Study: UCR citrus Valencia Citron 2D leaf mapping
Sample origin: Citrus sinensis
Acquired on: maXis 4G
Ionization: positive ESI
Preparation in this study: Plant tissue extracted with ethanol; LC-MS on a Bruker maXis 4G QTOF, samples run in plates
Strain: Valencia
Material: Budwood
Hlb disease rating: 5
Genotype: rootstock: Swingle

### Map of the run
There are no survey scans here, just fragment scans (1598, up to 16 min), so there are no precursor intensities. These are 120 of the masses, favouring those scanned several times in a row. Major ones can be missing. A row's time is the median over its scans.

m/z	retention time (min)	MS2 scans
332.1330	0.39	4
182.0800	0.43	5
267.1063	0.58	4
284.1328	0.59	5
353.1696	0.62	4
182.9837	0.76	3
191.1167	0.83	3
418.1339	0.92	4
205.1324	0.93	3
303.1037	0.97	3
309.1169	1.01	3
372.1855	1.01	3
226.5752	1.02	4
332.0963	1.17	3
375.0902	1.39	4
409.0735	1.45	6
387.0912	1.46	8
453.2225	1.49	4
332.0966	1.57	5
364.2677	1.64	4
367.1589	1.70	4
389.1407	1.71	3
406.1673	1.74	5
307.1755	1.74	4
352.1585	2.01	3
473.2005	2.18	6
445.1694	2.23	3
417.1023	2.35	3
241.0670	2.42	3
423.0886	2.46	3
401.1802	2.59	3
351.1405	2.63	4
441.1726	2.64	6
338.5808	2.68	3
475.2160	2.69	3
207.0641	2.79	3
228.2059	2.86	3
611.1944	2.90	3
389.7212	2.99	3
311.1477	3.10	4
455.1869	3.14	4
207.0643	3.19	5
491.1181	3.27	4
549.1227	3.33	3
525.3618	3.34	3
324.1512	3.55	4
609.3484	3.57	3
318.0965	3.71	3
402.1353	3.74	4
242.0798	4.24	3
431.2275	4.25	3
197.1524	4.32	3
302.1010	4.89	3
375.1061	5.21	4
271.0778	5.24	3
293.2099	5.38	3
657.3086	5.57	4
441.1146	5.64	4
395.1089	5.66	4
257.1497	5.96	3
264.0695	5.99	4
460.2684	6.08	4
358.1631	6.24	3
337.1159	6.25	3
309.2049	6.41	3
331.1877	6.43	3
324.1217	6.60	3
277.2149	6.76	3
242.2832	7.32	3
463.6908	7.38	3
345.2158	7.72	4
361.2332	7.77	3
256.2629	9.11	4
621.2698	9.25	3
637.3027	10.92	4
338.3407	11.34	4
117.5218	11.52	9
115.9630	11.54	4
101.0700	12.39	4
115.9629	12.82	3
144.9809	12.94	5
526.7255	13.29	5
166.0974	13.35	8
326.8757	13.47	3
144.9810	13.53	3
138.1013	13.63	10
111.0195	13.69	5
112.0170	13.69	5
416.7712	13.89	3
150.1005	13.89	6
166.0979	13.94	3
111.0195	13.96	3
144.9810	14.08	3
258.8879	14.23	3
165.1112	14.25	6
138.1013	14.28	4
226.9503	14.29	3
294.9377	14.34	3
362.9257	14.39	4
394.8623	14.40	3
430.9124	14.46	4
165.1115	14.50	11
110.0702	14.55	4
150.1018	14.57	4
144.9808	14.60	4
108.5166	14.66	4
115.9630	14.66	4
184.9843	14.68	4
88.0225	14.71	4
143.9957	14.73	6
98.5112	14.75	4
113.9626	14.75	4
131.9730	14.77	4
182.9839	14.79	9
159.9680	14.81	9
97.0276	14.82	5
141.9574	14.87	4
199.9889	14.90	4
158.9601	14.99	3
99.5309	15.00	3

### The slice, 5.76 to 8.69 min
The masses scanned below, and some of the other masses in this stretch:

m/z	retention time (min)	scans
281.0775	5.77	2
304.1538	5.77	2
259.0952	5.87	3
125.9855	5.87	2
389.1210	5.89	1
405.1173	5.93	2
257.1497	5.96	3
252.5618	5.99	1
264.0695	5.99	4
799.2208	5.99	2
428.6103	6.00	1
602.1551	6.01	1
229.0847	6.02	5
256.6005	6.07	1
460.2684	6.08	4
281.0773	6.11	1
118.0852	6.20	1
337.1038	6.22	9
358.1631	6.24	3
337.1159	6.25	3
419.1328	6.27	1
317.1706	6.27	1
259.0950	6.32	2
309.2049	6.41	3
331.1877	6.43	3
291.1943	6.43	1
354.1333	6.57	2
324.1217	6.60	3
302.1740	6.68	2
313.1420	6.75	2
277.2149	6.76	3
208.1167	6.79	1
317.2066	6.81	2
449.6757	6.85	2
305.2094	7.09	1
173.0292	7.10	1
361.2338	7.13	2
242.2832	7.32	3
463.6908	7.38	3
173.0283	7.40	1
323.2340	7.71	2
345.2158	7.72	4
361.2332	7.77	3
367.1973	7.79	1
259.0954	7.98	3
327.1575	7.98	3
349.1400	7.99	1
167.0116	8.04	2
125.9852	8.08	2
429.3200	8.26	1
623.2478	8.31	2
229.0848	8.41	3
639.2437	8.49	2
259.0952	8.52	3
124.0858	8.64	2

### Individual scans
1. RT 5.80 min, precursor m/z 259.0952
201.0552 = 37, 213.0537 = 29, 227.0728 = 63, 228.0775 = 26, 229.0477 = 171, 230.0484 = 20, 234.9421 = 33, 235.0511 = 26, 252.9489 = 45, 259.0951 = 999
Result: Likely formula C15H14O4 ([M+H]+, ion C15H15O4+). Likely class: Coumarins and derivatives.
Structure candidates for C15H14O4 [M+H]+, most likely first: 4-methoxy-8,8-dimethylpyrano[2,3-f]chromen-2-one, COc1cc(=O)oc2c3c(ccc12)OC(C)(C)C=C3 (13%) | Xanthoxyletin, COc1c2c(cc3oc(=O)ccc13)OC(C)(C)C=C2 (10%) | Alloxanthoxyletin, COc1cc2oc(=O)ccc2c2c1C=CC(C)(C)O2 (9%) | 5-Methoxyseselin, COc1cc2c(c3oc(=O)ccc13)C=CC(C)(C)O2 (8%) | Luvangetin, COc1c2c(cc3ccc(=O)oc13)C=CC(C)(C)O2 (4%) | none of these (56%)

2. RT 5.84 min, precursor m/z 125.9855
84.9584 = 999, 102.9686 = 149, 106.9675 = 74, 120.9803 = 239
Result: Reads as calcium adduct ion (CaC3H4NO2+).

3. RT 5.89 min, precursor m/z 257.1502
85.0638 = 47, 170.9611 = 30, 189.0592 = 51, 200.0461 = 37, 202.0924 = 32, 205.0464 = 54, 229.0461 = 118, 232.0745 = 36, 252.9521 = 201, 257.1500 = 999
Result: Tentative composition C15H22NaO2+. This ion alone may not settle the call.

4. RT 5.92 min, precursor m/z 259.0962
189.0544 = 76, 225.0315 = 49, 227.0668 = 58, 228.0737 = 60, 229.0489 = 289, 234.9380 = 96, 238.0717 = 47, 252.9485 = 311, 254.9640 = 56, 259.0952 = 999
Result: Peaks explained: 229.0489 C13H9O4+, 227.0668 C14H11O3+, 189.0544 C11H9O3+. Tentative composition C15H15O4+.

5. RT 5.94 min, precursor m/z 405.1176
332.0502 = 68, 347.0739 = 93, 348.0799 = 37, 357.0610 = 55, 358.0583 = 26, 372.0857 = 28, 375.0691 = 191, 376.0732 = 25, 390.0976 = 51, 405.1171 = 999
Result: Assigned ions: 375.0691 C18H15O9+, 357.0610 C18H13O8+, 347.0739 C17H15O8+. Likely formula C20H20O9 ([M+H]+, ion C20H21O9+). Likely class: Flavonoids.
Structure candidates for C20H20O9 [M+H]+, most likely first: COc1ccc(-c2oc3c(OC)c(OC)c(O)c(O)c3c(=O)c2OC)cc1OC (16%) | 5,7-Dihydroxy-3,6,8,3',4'-pentamethoxyflavone, COc1ccc(-c2oc3c(OC)c(O)c(OC)c(O)c3c(=O)c2OC)cc1OC (11%) | 3,5-dihydroxy-6,7,8,3',4'-pentamethoxyflavone, COc1ccc(-c2oc3c(OC)c(OC)c(OC)c(O)c3c(=O)c2O)cc1OC (4%) | none of these (69%)

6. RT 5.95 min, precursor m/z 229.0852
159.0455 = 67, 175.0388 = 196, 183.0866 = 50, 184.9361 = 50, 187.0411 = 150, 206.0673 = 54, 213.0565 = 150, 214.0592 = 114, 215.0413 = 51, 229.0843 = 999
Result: The ion is C14H13O3+.

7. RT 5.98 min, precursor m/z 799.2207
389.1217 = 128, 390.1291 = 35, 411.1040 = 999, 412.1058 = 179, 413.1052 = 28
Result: The ion is C40H40NaO16+. Likely class: Flavonoids.

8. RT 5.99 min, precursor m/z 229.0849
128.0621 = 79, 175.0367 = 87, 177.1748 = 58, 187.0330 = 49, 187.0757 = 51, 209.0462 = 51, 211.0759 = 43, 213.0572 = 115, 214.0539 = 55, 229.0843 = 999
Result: Peaks explained: 187.0757 C12H11O2+, 175.0367 C10H7O3+. Tentative composition C14H13O3+.

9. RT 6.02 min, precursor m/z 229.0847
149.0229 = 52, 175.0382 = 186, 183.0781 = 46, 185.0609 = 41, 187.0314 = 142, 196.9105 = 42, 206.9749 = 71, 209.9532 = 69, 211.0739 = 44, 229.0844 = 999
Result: Fragment formulas: 183.0781 C13H11O+, 175.0382 C10H7O3+, 149.0229 C8H5O3+. The ion is C14H13O3+.

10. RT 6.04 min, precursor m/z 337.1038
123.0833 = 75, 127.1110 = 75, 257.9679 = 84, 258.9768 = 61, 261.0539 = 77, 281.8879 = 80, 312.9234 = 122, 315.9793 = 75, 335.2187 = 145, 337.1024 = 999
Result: The ion is C18H18NaO5+. This ion alone may not settle the call.

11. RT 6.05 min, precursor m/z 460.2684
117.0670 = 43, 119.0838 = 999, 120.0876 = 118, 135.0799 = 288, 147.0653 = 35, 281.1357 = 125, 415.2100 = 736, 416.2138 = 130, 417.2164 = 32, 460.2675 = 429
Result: Tentative composition C26H38NO6+.

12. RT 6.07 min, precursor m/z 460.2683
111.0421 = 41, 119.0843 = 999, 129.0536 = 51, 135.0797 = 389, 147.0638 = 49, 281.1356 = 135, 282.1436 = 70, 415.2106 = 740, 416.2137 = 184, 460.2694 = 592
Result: Tentative composition C26H38NO6+.

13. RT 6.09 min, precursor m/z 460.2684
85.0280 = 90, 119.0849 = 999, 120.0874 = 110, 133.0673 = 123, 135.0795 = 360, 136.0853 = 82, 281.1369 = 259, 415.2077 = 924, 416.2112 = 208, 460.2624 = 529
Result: Assigned product ions: 415.2077 C24H31O6+, 119.0849 C9H11+. Tentative composition C26H38NO6+.

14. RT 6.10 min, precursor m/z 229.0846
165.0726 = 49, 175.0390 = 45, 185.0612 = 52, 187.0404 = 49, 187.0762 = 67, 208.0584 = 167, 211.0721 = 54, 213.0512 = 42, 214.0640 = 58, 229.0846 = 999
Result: Assigned ions: 211.0721 C14H11O2+, 175.0390 C10H7O3+. Tentative composition C14H13O3+.

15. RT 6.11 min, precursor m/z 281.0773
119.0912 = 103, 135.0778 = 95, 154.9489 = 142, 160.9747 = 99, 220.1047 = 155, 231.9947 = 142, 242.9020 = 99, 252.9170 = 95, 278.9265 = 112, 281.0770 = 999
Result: The ion is C15H14NaO4+. This ion alone may not settle the call.

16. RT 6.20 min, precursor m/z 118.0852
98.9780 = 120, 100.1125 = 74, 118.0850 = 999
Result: Tentative composition C5H12NO2+. This scan alone may not settle the call.

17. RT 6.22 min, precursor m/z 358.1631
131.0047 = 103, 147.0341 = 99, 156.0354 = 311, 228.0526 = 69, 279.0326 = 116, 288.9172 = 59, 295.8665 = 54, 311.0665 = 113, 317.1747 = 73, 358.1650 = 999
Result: Tentative composition C20H24NO5+. This scan alone may not settle the call.

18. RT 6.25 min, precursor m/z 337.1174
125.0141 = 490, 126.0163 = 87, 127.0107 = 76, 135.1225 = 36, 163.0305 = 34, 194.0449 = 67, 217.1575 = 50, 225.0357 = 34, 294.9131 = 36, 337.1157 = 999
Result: Likely Fenbuconazole, N#CC(CCc1ccc(Cl)cc1)(Cn1cncn1)c1ccccc1 (C19H17ClN4, [M+H]+).
Structure candidates for C19H17ClN4 [M+H]+, most likely first: Fenbuconazole, N#CC(CCc1ccc(Cl)cc1)(Cn1cncn1)c1ccccc1 (82%) | none of these (18%)

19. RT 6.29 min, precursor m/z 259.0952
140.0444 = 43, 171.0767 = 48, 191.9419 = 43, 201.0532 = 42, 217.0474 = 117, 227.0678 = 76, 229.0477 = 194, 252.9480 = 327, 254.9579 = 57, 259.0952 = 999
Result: Tentative composition C15H15O4+.

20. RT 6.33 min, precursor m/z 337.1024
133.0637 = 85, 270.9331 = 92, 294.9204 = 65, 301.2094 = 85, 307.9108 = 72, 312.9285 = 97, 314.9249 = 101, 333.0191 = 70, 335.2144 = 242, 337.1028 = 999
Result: The ion is C18H18NaO5+. This ion alone may not settle the call.

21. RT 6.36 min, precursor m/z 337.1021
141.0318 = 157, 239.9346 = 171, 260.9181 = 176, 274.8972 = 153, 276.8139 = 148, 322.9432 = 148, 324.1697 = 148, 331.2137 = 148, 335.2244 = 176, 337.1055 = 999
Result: The ion is C18H18NaO5+. This ion alone may not settle the call. Much of the strong signal is not assigned to this ion.

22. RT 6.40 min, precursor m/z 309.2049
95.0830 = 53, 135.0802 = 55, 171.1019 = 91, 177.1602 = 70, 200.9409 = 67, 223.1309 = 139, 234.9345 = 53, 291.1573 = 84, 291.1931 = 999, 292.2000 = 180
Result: Tentative composition C18H29O4+.

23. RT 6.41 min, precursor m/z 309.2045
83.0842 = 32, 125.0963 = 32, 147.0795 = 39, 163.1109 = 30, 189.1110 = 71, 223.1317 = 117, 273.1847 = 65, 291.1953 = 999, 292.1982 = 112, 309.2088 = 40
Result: Likely formula C18H28O4 ([M+H]+, ion C18H29O4+).

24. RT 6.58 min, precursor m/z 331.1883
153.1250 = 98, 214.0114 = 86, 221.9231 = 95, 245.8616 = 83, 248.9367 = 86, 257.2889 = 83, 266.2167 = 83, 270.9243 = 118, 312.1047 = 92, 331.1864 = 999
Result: Elutes with scan 23, and the two masses fit one molecule, C18H28O4, as [M+H]+ there and [M+Na]+ here. So this ion is probably C18H28NaO4+.

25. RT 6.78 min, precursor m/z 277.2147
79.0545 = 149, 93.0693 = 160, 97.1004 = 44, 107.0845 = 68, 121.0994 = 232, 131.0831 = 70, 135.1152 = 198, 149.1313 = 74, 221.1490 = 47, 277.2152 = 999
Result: Peaks explained: 135.1152 C10H15+, 121.0994 C9H13+, 93.0693 C7H9+. The ion is C18H29O2+.

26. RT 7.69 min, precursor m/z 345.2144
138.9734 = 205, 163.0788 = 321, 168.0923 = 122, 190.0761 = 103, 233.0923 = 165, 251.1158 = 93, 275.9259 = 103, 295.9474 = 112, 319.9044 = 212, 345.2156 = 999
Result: Tentative composition C16H35NaO4P+. This scan alone may not settle the call.

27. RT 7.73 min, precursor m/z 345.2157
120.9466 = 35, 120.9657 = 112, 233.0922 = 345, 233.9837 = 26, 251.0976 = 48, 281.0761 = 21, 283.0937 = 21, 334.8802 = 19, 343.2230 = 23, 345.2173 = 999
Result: Tentative composition C16H35NaO4P+. This scan alone may not settle the call.

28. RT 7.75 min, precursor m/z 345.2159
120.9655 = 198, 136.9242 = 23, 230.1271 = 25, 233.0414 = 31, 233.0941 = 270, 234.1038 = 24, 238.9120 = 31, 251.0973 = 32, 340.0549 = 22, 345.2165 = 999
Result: Tentative composition C16H35NaO4P+. This scan alone may not settle the call.

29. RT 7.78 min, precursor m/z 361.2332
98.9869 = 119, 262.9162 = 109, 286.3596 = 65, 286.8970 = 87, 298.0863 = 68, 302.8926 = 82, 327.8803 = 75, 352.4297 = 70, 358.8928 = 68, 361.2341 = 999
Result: Tentative composition C20H34NaO4+. This ion alone may not settle the call.

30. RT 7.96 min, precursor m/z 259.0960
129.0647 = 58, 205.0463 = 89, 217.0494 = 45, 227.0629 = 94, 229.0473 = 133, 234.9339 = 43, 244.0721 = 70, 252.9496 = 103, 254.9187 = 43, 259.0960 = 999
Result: Tentative composition C15H15O4+.

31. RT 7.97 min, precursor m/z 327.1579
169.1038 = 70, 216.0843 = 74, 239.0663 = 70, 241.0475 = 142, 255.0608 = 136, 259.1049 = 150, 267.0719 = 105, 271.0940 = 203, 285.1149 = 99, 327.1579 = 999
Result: Tentative composition C20H23O4+.

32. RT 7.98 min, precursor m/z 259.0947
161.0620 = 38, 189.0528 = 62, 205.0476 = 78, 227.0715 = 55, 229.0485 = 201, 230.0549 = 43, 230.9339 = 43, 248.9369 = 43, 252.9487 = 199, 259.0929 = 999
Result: Tentative composition C15H15O4+.

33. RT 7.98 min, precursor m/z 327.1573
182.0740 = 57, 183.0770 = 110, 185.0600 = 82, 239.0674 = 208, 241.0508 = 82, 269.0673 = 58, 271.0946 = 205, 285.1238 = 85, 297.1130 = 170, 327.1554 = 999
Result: Tentative composition C20H23O4+.

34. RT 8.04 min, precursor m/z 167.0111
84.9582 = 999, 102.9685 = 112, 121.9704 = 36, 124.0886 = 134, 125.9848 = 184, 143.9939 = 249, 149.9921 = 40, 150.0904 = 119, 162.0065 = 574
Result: Likely inorganic or metal-containing ion.

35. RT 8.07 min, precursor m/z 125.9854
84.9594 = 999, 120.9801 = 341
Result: Reads as calcium adduct ion (CaC3H4NO2+). This scan alone may not settle the call.

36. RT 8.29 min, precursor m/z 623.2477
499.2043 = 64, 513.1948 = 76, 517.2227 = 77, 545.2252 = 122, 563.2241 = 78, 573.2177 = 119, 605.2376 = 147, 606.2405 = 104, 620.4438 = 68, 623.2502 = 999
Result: Tentative composition C35H35N4O7+.

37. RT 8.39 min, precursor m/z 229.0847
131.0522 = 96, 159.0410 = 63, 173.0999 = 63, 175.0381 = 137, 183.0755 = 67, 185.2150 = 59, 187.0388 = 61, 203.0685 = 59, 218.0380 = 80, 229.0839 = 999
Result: The ion is C14H13O3+.

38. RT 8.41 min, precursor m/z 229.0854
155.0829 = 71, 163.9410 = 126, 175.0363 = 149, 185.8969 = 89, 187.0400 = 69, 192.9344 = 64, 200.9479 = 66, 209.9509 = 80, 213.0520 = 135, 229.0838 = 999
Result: The ion is C14H13O3+.

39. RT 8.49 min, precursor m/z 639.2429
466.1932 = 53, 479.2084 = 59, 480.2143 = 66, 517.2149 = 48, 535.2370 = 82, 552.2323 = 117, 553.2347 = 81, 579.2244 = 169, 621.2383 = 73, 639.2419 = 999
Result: Assigned ions: 579.2244 C33H31N4O6+, 553.2347 C33H33N2O6+. Likely formula C35H34N4O8 ([M+H]+, ion C35H35N4O8+). Likely class: Tetrapyrroles and derivatives.

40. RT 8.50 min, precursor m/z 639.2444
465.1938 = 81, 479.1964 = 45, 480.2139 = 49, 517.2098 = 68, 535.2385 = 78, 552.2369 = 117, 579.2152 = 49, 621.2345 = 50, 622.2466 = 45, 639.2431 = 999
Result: Likely formula C35H34N4O8 ([M+H]+, ion C35H35N4O8+). Likely class: Tetrapyrroles and derivatives. This scan alone may not settle the call.

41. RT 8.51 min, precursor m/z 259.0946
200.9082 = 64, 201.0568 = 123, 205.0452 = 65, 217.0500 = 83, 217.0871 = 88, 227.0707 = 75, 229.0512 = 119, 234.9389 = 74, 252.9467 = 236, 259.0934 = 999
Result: The ion is C15H15O4+. This scan alone may not settle the call.

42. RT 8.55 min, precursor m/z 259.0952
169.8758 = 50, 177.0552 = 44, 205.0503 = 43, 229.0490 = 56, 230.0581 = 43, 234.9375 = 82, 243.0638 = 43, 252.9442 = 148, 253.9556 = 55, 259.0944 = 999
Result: Fragment formulas: 229.0490 C13H9O4+, 177.0552 C10H9O3+. Tentative composition C15H15O4+.

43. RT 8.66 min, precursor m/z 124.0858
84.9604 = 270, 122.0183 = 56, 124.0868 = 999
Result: The ion is C6H10N3+. This scan alone may not settle the call.

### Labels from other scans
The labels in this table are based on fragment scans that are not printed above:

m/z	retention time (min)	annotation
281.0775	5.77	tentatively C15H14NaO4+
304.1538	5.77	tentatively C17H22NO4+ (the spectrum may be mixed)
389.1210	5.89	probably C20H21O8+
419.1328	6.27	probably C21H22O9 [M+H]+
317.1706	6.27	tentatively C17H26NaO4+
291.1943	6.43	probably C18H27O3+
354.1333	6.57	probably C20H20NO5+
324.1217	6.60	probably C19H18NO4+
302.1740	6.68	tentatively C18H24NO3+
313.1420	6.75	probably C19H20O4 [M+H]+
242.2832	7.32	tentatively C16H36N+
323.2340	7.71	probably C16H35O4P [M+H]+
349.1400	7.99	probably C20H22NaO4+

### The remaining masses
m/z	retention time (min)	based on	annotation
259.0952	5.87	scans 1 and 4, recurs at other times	probably C15H14O4 [M+H]+ (perhaps background, or a peak's tail)
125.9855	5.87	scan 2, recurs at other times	probably a calcium adduct ion (perhaps background, or a peak's tail)
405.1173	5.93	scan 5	probably C20H20O9 [M+H]+
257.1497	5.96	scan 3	tentatively C15H22NaO2+
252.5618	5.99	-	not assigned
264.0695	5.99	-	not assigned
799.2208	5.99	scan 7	C40H40NaO16+
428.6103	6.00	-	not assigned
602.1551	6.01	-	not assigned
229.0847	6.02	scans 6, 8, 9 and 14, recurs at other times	probably C14H13O3+ (perhaps background, or a peak's tail)
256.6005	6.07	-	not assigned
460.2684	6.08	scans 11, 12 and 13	tentatively C26H38NO6+
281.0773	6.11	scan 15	probably C15H14NaO4+
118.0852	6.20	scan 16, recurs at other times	tentatively C5H12NO2+ (perhaps background, or a peak's tail)
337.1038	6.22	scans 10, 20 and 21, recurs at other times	probably C18H18NaO5+ (perhaps background, or a peak's tail)
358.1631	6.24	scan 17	tentatively C20H24NO5+
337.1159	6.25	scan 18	likely Fenbuconazole, C19H17ClN4 [M+H]+
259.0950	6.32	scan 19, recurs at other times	tentatively C15H15O4+ (perhaps background, or a peak's tail)
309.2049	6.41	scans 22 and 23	probably C18H28O4 [M+H]+
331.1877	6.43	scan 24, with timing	probably [M+Na]+ of the molecule that gives 309.2049 (C18H28O4)
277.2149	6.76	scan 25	C18H29O2+
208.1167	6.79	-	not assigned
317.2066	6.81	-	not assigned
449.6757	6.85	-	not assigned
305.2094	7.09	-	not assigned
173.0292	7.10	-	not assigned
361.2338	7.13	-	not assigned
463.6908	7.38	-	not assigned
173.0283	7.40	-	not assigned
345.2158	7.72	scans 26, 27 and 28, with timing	probably [M+Na]+ of the molecule that gives 323.2340 (C16H35O4P)
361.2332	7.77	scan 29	tentatively C20H34NaO4+
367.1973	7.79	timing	probably [M+2Na-H]+ of the molecule that gives 323.2340 (C16H35O4P)
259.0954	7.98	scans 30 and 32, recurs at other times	tentatively C15H15O4+ (perhaps background, or a peak's tail)
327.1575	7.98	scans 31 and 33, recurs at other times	tentatively C20H23O4+ (perhaps background, or a peak's tail)
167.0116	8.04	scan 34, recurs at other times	probably an inorganic or metal-containing ion (perhaps background, or a peak's tail)
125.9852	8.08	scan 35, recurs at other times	probably a calcium adduct ion (perhaps background, or a peak's tail)
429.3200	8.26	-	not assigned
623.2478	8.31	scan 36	tentatively C35H35N4O7+
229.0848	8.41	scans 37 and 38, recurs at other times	probably C14H13O3+ (perhaps background, or a peak's tail)
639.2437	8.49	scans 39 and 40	probably C35H34N4O8 [M+H]+
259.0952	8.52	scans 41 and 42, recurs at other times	probably C15H15O4+ (perhaps background, or a peak's tail)
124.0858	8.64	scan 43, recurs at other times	probably C6H10N3+ (perhaps background, or a peak's tail)

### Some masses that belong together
- At 6.41 min, 2 masses probably come from one molecule, C18H28O4: 309.2049 [M+H]+ and 331.1877 [M+Na]+.
- At 7.71 min, 3 masses probably come from one molecule, C16H35O4P: 323.2340 [M+H]+, 345.2158 [M+Na]+ and 367.1973 [M+2Na-H]+.